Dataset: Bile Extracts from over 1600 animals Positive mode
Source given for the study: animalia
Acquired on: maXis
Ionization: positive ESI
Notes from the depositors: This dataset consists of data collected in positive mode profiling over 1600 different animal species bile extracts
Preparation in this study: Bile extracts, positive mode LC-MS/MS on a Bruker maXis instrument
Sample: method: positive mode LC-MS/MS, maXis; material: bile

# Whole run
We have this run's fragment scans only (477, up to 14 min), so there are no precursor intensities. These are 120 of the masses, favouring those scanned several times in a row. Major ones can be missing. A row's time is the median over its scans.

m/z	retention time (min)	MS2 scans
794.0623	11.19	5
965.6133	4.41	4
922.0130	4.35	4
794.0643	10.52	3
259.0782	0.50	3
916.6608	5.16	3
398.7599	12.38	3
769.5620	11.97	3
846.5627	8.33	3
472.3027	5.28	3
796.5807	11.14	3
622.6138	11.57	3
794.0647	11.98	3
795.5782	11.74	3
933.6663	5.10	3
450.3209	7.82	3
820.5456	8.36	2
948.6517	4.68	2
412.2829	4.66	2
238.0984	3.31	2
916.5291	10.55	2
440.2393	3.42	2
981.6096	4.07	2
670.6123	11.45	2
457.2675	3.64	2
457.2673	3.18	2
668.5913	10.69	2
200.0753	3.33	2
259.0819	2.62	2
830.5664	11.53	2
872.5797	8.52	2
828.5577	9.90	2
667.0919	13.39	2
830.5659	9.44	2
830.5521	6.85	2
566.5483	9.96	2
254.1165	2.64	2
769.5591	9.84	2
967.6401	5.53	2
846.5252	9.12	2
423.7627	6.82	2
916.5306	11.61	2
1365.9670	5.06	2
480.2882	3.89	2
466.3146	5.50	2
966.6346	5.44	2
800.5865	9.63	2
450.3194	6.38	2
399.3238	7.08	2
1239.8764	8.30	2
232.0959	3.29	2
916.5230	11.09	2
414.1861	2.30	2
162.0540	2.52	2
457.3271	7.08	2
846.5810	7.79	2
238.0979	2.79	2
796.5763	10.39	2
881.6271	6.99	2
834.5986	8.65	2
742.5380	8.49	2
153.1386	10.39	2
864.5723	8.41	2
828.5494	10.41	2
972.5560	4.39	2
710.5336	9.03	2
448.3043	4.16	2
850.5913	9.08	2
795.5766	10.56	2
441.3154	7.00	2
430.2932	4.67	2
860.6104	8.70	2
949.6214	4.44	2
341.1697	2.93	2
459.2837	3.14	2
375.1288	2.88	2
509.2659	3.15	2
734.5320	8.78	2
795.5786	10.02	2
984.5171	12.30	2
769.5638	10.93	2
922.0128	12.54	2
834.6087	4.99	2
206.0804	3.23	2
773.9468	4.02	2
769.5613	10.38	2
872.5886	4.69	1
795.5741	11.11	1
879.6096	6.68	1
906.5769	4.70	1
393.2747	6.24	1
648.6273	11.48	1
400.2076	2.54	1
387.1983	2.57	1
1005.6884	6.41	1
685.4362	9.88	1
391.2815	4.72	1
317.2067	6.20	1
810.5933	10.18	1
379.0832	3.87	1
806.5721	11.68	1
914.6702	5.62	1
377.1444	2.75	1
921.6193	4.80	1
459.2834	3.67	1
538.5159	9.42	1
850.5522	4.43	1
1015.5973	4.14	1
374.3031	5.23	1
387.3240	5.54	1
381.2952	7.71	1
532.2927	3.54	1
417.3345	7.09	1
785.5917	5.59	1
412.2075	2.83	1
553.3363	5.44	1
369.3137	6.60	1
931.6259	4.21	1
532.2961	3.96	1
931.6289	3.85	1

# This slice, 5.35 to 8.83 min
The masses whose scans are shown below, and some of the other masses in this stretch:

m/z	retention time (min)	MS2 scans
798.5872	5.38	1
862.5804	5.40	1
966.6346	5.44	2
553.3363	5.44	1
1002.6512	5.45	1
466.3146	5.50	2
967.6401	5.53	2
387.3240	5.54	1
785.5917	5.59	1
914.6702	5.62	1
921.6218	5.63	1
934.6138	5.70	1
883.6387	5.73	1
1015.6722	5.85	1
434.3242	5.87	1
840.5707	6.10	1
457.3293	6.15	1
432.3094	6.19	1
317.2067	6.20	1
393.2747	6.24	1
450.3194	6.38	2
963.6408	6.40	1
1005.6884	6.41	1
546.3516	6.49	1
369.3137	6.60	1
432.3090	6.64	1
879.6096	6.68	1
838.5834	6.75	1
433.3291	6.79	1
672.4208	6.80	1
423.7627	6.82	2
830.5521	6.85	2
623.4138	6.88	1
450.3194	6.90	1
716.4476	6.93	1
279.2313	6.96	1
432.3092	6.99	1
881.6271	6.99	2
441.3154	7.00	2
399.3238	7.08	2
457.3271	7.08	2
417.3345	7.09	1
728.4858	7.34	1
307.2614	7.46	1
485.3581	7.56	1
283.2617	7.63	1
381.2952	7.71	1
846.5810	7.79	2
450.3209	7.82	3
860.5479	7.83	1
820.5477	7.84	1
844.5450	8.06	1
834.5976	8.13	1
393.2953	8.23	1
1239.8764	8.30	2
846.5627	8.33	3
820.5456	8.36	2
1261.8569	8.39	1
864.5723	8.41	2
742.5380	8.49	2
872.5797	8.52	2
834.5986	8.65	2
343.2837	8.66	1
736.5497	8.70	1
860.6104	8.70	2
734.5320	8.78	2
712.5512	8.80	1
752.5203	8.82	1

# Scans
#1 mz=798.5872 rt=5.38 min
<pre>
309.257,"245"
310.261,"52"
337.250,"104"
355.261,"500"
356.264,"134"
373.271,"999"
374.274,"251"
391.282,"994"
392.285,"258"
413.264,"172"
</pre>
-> Ion formula C48H80NO8+; adduct and structure open. Another ion of the same compound would help confirm this.
Annotated peaks: 413.264 = C26H37O4+; 391.282 = C24H39O4+; 373.271 = C24H37O3+; 355.261 = C24H35O2+; 337.250 = C24H33O+; 309.257 = C23H33+

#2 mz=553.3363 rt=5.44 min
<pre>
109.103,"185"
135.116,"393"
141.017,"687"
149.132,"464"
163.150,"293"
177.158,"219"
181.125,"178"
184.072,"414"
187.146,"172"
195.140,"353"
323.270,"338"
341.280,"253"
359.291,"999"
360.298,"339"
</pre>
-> Putatively Lithocholic acid 3-glucuronide (C30H48O9, [M+H]+): C1(C(C)CCC(=O)O)CCC2C3CCC4CC(OC5OC(C(=O)O)C(O)C(O)C5O)CCC4(C)C3CCC12C Regioisomers cannot be ruled out by MS2. Class: Steroids and steroid derivatives.
Annotated peaks: 359.291 = C24H39O2+; 341.280 = C24H37O+; 323.270 = C24H35+; 187.146 = C14H19+; 149.132 = C11H17+; 141.017 = C6H5O4+; 135.116 = C10H15+; 109.103 = C8H13+

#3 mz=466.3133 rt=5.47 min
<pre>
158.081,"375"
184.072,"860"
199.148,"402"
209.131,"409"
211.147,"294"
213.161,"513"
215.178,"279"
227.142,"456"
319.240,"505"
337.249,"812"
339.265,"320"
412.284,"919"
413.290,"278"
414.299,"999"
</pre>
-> Best formula C26H43NO6 as [M+H]+; not identified further.
Annotated peaks: 412.284 = C26H38NO3+ loss of 3 H2O; 339.265 = C24H35O+; 337.249 = C24H33O+; 319.240 = C24H31+; 227.142 = C16H19O+; 215.178 = C16H23+; 213.161 = C16H21+; 211.147 = C16H19+; 209.131 = C16H17+; 199.148 = C15H19+; 158.081 = C7H12NO3+

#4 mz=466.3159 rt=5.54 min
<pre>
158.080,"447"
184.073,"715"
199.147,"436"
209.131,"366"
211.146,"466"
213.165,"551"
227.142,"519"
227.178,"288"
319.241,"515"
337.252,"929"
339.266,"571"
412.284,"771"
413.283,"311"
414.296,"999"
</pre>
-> Ion C26H44NO6+; neutral C26H43NO6, RDBE 6; structure open.
Annotated peaks: 412.284 = C26H38NO3+ loss of 3 H2O; 339.266 = C24H35O+; 337.252 = C24H33O+; 319.241 = C24H31+; 227.178 = C17H23+; 227.142 = C16H19O+; 213.165 = C16H21+; 211.146 = C16H19+; 209.131 = C16H17+; 199.147 = C15H19+; 158.080 = C7H12NO3+

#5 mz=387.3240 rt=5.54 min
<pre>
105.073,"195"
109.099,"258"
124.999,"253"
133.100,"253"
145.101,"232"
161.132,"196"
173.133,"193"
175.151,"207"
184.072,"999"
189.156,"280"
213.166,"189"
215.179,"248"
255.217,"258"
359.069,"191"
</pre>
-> Fragments with one fitting formula: 161.132 C12H17+. No confident formula. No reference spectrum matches.

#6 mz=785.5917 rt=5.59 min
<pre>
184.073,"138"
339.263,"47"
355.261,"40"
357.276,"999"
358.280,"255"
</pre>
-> Ion formula C48H81O8+; adduct and structure open. Likely class: Steroids and steroid derivatives.
Annotated peaks: 357.276 = C24H37O2+; 355.261 = C24H35O2+

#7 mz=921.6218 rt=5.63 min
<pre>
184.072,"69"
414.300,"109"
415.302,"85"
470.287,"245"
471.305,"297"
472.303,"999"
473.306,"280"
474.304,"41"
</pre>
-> Ion formula C52H86N2NaO10+; adduct and structure open. Likely class: Steroids and steroid derivatives.

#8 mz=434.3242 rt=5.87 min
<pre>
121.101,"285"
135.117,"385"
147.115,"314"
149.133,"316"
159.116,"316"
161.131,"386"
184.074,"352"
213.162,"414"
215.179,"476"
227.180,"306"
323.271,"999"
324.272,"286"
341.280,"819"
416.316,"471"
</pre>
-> [M+H]+ of C26H43NO4. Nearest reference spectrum Glycolithocholic acid, CC(CCC(=O)NCC(=O)O)C1CCC2C3CCC4CC(O)CCC4(C)C3CCC12C; the fit is partial, so an isomer is as likely. Belongs to Lipids and lipid-like molecules / Steroids and steroid derivatives.
Annotated peaks: 416.316 = C26H42NO3+ loss of H2O; 341.280 = C24H37O+ loss of C2H7NO3; 323.271 = C24H35+; 227.180 = C17H23+; 215.179 = C16H23+; 213.162 = C16H21+; 161.131 = C12H17+; 159.116 = C12H15+; 149.133 = C11H17+; 135.117 = C10H15+; 121.101 = C9H13+

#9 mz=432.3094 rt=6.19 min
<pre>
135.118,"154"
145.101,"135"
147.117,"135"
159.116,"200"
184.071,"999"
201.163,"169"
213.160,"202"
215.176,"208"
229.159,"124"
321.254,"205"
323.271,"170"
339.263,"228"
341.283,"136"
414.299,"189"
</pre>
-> Precursor ion composition C26H42NO4+; no structure assigned.
Annotated peaks: 414.299 = C26H40NO3+ loss of H2O; 341.283 = C24H37O+ loss of C2H5NO3; 323.271 = C24H35+; 321.254 = C24H33+; 229.159 = C16H21O+; 201.163 = C15H21+; 159.116 = C12H15+; 147.117 = C11H15+; 145.101 = C11H13+; 135.118 = C10H15+

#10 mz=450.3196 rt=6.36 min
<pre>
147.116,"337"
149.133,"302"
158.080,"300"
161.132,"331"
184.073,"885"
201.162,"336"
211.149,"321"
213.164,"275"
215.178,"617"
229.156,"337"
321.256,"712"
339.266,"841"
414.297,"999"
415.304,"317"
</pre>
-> Putatively glycodeoxycholic acid (C26H43NO5, [M+H]+): C1CC(C(C)CCC(=O)NCC(=O)O)C2(C)C(O)CC3C(CCC4CC(O)CCC43C)C12. Belongs to Lipids and lipid-like molecules / Steroids and steroid derivatives.
Annotated peaks: 414.297 = C26H40NO3+ loss of 2 H2O; 339.266 = C24H35O+; 321.256 = C24H33+; 229.156 = C16H21O+; 215.178 = C16H23+; 213.164 = C16H21+; 211.149 = C16H19+; 201.162 = C15H21+; 161.132 = C12H17+; 158.080 = C7H12NO3+; 149.133 = C11H17+; 147.116 = C11H15+

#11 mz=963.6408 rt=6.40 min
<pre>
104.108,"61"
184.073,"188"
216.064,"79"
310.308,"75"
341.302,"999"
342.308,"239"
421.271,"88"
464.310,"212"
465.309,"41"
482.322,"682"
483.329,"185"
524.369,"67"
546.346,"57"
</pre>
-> Ion formula C46H97N2O14P2+; adduct and structure open. Likely class: Glycerophospholipids.
Annotated peaks: 341.302 = C21H41O3+; 310.308 = C20H40NO+; 104.108 = C5H14NO+

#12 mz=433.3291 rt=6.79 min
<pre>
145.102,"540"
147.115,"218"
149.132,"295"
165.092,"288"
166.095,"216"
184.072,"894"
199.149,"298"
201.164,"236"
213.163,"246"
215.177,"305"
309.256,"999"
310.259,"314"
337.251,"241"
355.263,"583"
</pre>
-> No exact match. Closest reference: 12-Ketolithocholic acid, CC(CCC(=O)O)C1CCC2C3CCC4CC(O)CCC4(C)C3CC(=O)C12C ([M+H]+ 391.2843), shifted by +42.0470 (+C3H6). (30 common, 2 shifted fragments) Likely C27H44O4, observed as [M+H]+. The formula is firmer than the structure.
Annotated peaks: 355.263 = C24H35O2+; 337.251 = C24H33O+; 215.177 = C16H23+; 213.163 = C16H21+; 201.164 = C15H21+; 199.149 = C15H19+; 149.132 = C11H17+; 147.115 = C11H15+; 145.102 = C11H13+

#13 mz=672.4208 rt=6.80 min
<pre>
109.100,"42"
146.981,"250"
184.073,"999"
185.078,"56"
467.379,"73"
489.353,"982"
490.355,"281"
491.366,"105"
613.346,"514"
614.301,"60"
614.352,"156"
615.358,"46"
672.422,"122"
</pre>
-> Ion formula C33H64NNaO9P+; adduct and structure open. Likely class: Glycerophospholipids.
Annotated peaks: 672.422 = C33H64NNaO9P+ (precursor); 615.358 = C30H57NaO9P+ loss of C3H7N; 613.346 = C30H55NaO9P+ loss of C3H9N; 146.981 = C2H5NaO4P+

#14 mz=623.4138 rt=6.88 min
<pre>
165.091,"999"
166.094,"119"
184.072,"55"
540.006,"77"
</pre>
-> C35H59O9+; most likely C35H58O9 as [M+H]+. No structure assigned. Likely class: Prenol lipids.
Annotated peaks: 165.091 = C10H13O2+

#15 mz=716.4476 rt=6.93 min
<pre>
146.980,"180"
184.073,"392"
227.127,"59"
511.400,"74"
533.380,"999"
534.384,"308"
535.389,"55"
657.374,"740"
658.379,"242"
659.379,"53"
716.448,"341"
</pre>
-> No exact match. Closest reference: PC 21:1;O2 ([M+Na]+ 632.3534), shifted by +84.0939 (+C6H12). 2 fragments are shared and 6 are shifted. So [M+Na]+ of C35H68NO10P. Most simply C6H12 more (longer chain), position undetermined. The formula is firmer than the structure.
Annotated peaks: 716.448 = C35H68NNaO10P+ (precursor); 657.374 = C32H59NaO10P+ loss of C3H9N; 146.980 = C2H5NaO4P+

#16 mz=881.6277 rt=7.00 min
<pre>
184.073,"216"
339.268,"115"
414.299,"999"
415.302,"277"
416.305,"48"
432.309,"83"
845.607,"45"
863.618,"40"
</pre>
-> C52H85N2O9+; most likely C52H84N2O9 as [M+H]+. No structure assigned. Likely class: Steroids and steroid derivatives.
Annotated peaks: 863.618 = C52H83N2O8+ loss of H2O; 845.607 = C52H81N2O7+ loss of 2 H2O; 432.309 = C26H42NO4+; 414.299 = C26H40NO3+; 339.268 = C24H35O+
Possible structures for C52H84N2O9 [M+H]+ (probability): CC(CCC(=O)NCC(=O)OC1CCC2(C)C(C1)CC(O)C1C2CCC2(C)C(C(C)CCC(=O)NCC(=O)O)CCC12)C1CCC2C3C(O)CC4CC(O)CCC4(C)C3CCC12C 0.60; CC(CCC(=O)NCC(=O)O)C1CCC2C3C(O)CC4CC(OC(=O)CNC(=O)CCC(C)C5CCC6C7CCC8CC(O)CCC8(C)C7CC(O)C56C)CCC4(C)C3CCC12C 0.10; CC(CCC(=O)NCC(=O)OC1CCC2(C)C(CCC3C2CC(O)C2(C)C(C(C)CCC(=O)NCC(=O)O)CCC32)C1)C1CCC2C3CCC4CC(O)CCC4(C)C3CC(O)C12C 0.03; something else 0.27

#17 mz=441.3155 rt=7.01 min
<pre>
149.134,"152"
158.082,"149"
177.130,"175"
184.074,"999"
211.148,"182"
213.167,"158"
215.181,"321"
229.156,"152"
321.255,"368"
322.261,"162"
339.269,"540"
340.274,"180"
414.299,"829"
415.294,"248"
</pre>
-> Fragments with one fitting formula: 149.134 C11H17+. No confident formula. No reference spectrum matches.

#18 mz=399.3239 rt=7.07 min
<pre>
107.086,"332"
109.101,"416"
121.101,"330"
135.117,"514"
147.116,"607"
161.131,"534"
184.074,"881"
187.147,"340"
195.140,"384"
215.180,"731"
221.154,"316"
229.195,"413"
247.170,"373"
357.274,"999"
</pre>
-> Fragments with one fitting formula: 135.117 C10H15+, 109.101 C8H13+, 107.086 C8H11+. No confident formula. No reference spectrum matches.

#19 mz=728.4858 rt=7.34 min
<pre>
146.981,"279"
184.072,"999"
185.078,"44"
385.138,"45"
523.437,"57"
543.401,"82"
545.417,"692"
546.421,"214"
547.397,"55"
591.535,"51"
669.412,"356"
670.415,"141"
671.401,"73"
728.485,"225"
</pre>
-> Ion formula probably C37H72NNaO9P+. Likely class: Glycerophospholipids.
Annotated peaks: 728.485 = C37H72NNaO9P+ (precursor); 669.412 = C34H63NaO9P+ loss of C3H9N; 591.535 = C36H72NaO4+; 146.981 = C2H5NaO4P+

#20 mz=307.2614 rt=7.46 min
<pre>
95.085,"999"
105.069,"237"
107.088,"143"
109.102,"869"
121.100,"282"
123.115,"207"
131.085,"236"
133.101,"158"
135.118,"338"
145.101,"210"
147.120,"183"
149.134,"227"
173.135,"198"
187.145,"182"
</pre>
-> Ion formula C20H35O2+; adduct and structure open.
Annotated peaks: 145.101 = C11H13+; 135.118 = C10H15+; 133.101 = C10H13+; 131.085 = C10H11+; 123.115 = C9H15+; 121.100 = C9H13+; 109.102 = C8H13+; 105.069 = C8H9+; 95.085 = C7H11+

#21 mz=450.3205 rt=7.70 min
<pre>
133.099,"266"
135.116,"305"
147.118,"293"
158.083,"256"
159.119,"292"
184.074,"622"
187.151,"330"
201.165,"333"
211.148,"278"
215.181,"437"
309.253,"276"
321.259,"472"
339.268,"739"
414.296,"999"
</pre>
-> Precursor ion composition C26H44NO5+; no structure assigned.
Annotated peaks: 414.296 = C26H40NO3+ loss of 2 H2O; 339.268 = C24H35O+; 321.259 = C24H33+; 215.181 = C16H23+; 211.148 = C16H19+; 201.165 = C15H21+; 147.118 = C11H15+; 135.116 = C10H15+

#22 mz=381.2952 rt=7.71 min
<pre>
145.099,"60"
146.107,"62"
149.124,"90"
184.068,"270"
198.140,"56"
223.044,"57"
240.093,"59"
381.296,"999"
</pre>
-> Ion formula C21H42NaO4+; adduct and structure open. Likely class: Glycerolipids. Another ion of the same compound would help confirm this.

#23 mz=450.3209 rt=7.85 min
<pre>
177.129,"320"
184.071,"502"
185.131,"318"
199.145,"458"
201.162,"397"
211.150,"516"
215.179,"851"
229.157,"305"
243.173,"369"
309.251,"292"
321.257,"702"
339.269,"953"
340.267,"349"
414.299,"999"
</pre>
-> Tentative: glycodeoxycholic acid (C26H43NO5, [M+H]+), CC(CCC(=O)NCC(=O)O)C1CCC2C3CCC4CC(O)CCC4(C)C3CC(O)C12C, or a close isomer. Class: Steroids and steroid derivatives.
Annotated peaks: 414.299 = C26H40NO3+ loss of 2 H2O; 339.269 = C24H35O+; 321.257 = C24H33+; 243.173 = C17H23O+; 229.157 = C16H21O+; 215.179 = C16H23+; 211.150 = C16H19+; 201.162 = C15H21+; 185.131 = C14H17+; 177.129 = C12H17O+

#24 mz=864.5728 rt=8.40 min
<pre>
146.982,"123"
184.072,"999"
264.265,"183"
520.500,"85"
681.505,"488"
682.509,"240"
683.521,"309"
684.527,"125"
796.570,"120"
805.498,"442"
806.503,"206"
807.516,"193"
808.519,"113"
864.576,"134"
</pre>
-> Ion formula probably C46H84NNaO10P+. Likely class: Glycerophospholipids.
Annotated peaks: 864.576 = C46H84NNaO10P+ (precursor); 807.516 = C43H77NaO10P+ loss of C3H7N; 805.498 = C43H75NaO10P+ loss of C3H9N; 264.265 = C16H35NNa+

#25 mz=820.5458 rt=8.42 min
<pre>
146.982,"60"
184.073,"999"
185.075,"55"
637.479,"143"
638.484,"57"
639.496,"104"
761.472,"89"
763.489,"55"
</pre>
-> Ion formula C44H80NNaO9P+; adduct and structure open. Likely class: Glycerophospholipids.
Annotated peaks: 763.489 = C41H73NaO9P+ loss of C3H7N; 761.472 = C41H71NaO9P+ loss of C3H9N; 146.982 = C2H5NaO4P+

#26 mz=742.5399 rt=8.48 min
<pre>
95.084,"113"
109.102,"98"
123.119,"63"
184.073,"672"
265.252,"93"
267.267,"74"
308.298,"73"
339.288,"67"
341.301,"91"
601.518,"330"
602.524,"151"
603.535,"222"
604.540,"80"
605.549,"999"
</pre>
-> Ion formula C41H77NO8P+; adduct and structure open. Likely class: Glycerophospholipids.
Annotated peaks: 605.549 = C39H73O4+; 603.535 = C39H71O4+; 601.518 = C39H69O4+; 341.301 = C21H41O3+; 339.288 = C21H39O3+; 267.267 = C18H35O+; 265.252 = C18H33O+; 109.102 = C8H13+; 95.084 = C7H11+

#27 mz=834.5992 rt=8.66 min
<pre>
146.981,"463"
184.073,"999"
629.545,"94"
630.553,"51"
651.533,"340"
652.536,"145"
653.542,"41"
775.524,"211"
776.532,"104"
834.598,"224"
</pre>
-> Likely the lipid PC 40:6 (C48H84NO8P, [M+H]+). This scan alone may not settle the call.
Annotated peaks: 834.598 = C48H85NO8P+ (precursor); 775.524 = C45H76O8P+ loss of C3H9N

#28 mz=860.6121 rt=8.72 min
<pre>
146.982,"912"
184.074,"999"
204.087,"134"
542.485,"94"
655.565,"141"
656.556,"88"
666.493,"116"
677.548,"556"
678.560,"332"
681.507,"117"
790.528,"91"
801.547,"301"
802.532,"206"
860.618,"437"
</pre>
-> Likely the lipid PC 42:7 (C50H86NO8P, [M+H]+).
Annotated peaks: 860.618 = C50H87NO8P+ (precursor); 802.532 = C46H77NO8P+ loss of C4H10; 801.547 = C47H78O8P+ loss of C3H9N; 655.565 = C43H75O4+; 204.087 = C8H14NO5+

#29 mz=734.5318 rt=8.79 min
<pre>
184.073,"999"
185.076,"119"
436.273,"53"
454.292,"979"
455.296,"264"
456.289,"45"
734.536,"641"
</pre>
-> Ion formula probably C39H77NO9P+. This scan alone may not settle the call.
Annotated peaks: 734.536 = C39H77NO9P+ (precursor); 454.292 = C21H45NO7P+
Possible structures for C39H77NO9P [M]+ (probability): C=COCCCCCCCCCCCCC(=O)OC(COC(=O)CCCCCCCCCCCCCCC)COP(=O)(O)OCC[N+](C)(C)C 0.10; something else 0.90

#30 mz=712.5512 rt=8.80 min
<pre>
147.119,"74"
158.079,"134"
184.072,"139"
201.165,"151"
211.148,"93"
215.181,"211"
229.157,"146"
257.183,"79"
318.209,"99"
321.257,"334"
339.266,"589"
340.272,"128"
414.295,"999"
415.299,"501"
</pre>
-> Tentatively CCCCCC=CCC=CCCCCCCCC(=O)OC1CCC2(C)C(CCC3C2CC(O)C2(C)C(C(C)CCC(=O)NCC(=O)O)CCC32)C1 or a related isomer (C44H73NO6, [M+H]+). Likely class: Steroids and steroid derivatives.
Annotated peaks: 339.266 = C24H35O+; 321.257 = C24H33+; 318.209 = C19H28NO3+; 229.157 = C16H21O+; 215.181 = C16H23+; 211.148 = C16H19+; 201.165 = C15H21+; 158.079 = C7H12NO3+

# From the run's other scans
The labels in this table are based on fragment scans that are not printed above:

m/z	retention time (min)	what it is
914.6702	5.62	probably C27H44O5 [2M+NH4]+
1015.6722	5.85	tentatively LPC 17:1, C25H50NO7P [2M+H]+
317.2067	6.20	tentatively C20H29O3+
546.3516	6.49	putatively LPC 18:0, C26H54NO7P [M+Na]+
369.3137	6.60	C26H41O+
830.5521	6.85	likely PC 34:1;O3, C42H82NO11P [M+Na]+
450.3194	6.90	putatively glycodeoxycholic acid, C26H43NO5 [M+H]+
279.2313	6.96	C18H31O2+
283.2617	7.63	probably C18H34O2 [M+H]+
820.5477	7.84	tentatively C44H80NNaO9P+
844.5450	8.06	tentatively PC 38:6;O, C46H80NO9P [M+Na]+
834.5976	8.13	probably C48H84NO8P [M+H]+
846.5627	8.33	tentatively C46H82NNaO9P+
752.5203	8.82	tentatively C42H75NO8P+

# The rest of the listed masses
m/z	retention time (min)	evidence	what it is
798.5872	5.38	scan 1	probably C48H80NO8+
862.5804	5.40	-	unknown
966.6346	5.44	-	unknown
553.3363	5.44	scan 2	putatively Lithocholic acid 3-glucuronide or an isomer, C30H48O9 [M+H]+
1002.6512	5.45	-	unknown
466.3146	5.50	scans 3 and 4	probably C26H43NO6 [M+H]+
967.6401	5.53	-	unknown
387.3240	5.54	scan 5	unknown
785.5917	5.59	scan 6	C48H81O8+
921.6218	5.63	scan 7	C52H86N2NaO10+
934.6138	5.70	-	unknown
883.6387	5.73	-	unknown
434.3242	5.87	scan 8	tentatively Glycolithocholic acid or an isomer, C26H43NO4 [M+H]+
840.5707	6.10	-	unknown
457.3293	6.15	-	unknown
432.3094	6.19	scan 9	C26H42NO4+
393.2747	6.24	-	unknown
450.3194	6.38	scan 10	putatively glycodeoxycholic acid, C26H43NO5 [M+H]+
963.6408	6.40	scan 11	C46H97N2O14P2+
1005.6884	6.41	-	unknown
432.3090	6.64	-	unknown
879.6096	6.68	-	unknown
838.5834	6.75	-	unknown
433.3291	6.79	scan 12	probably C27H44O4 [M+H]+
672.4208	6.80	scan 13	C33H64NNaO9P+
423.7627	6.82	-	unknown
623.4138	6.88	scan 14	probably C35H58O9 [M+H]+
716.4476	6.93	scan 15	probably C35H68NO10P [M+Na]+
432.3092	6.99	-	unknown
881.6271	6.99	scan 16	probably C52H84N2O9 [M+H]+
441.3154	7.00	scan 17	unknown
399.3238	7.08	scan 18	unknown
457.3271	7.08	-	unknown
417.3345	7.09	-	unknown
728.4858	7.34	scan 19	tentatively C37H72NNaO9P+
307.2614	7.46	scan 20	C20H35O2+
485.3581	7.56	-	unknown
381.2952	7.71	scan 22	probably C21H42NaO4+
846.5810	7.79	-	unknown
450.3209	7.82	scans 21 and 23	tentatively glycodeoxycholic acid or an isomer, C26H43NO5 [M+H]+
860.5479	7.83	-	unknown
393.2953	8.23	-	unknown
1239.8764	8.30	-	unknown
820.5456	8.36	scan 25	C44H80NNaO9P+
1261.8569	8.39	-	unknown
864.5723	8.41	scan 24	tentatively C46H84NNaO10P+
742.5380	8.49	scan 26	C41H77NO8P+
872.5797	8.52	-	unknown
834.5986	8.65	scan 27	likely PC 40:6, C48H84NO8P [M+H]+
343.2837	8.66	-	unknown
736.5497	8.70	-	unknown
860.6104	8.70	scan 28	likely PC 42:7, C50H86NO8P [M+H]+
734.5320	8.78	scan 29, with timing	tentatively C39H77NO9P+, though it may just be [M+Na]+ of the molecule that gives 712.5512 (C44H73NO6)
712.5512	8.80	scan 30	tentatively CCCCCC=CCC=CCCCCCCCC(=O)OC1CCC2(C)C(CCC3C2CC(O)C2(C)C(C(C)CCC(=O)NCC(=O)O)CCC32)C1 or an isomer, C44H73NO6 [M+H]+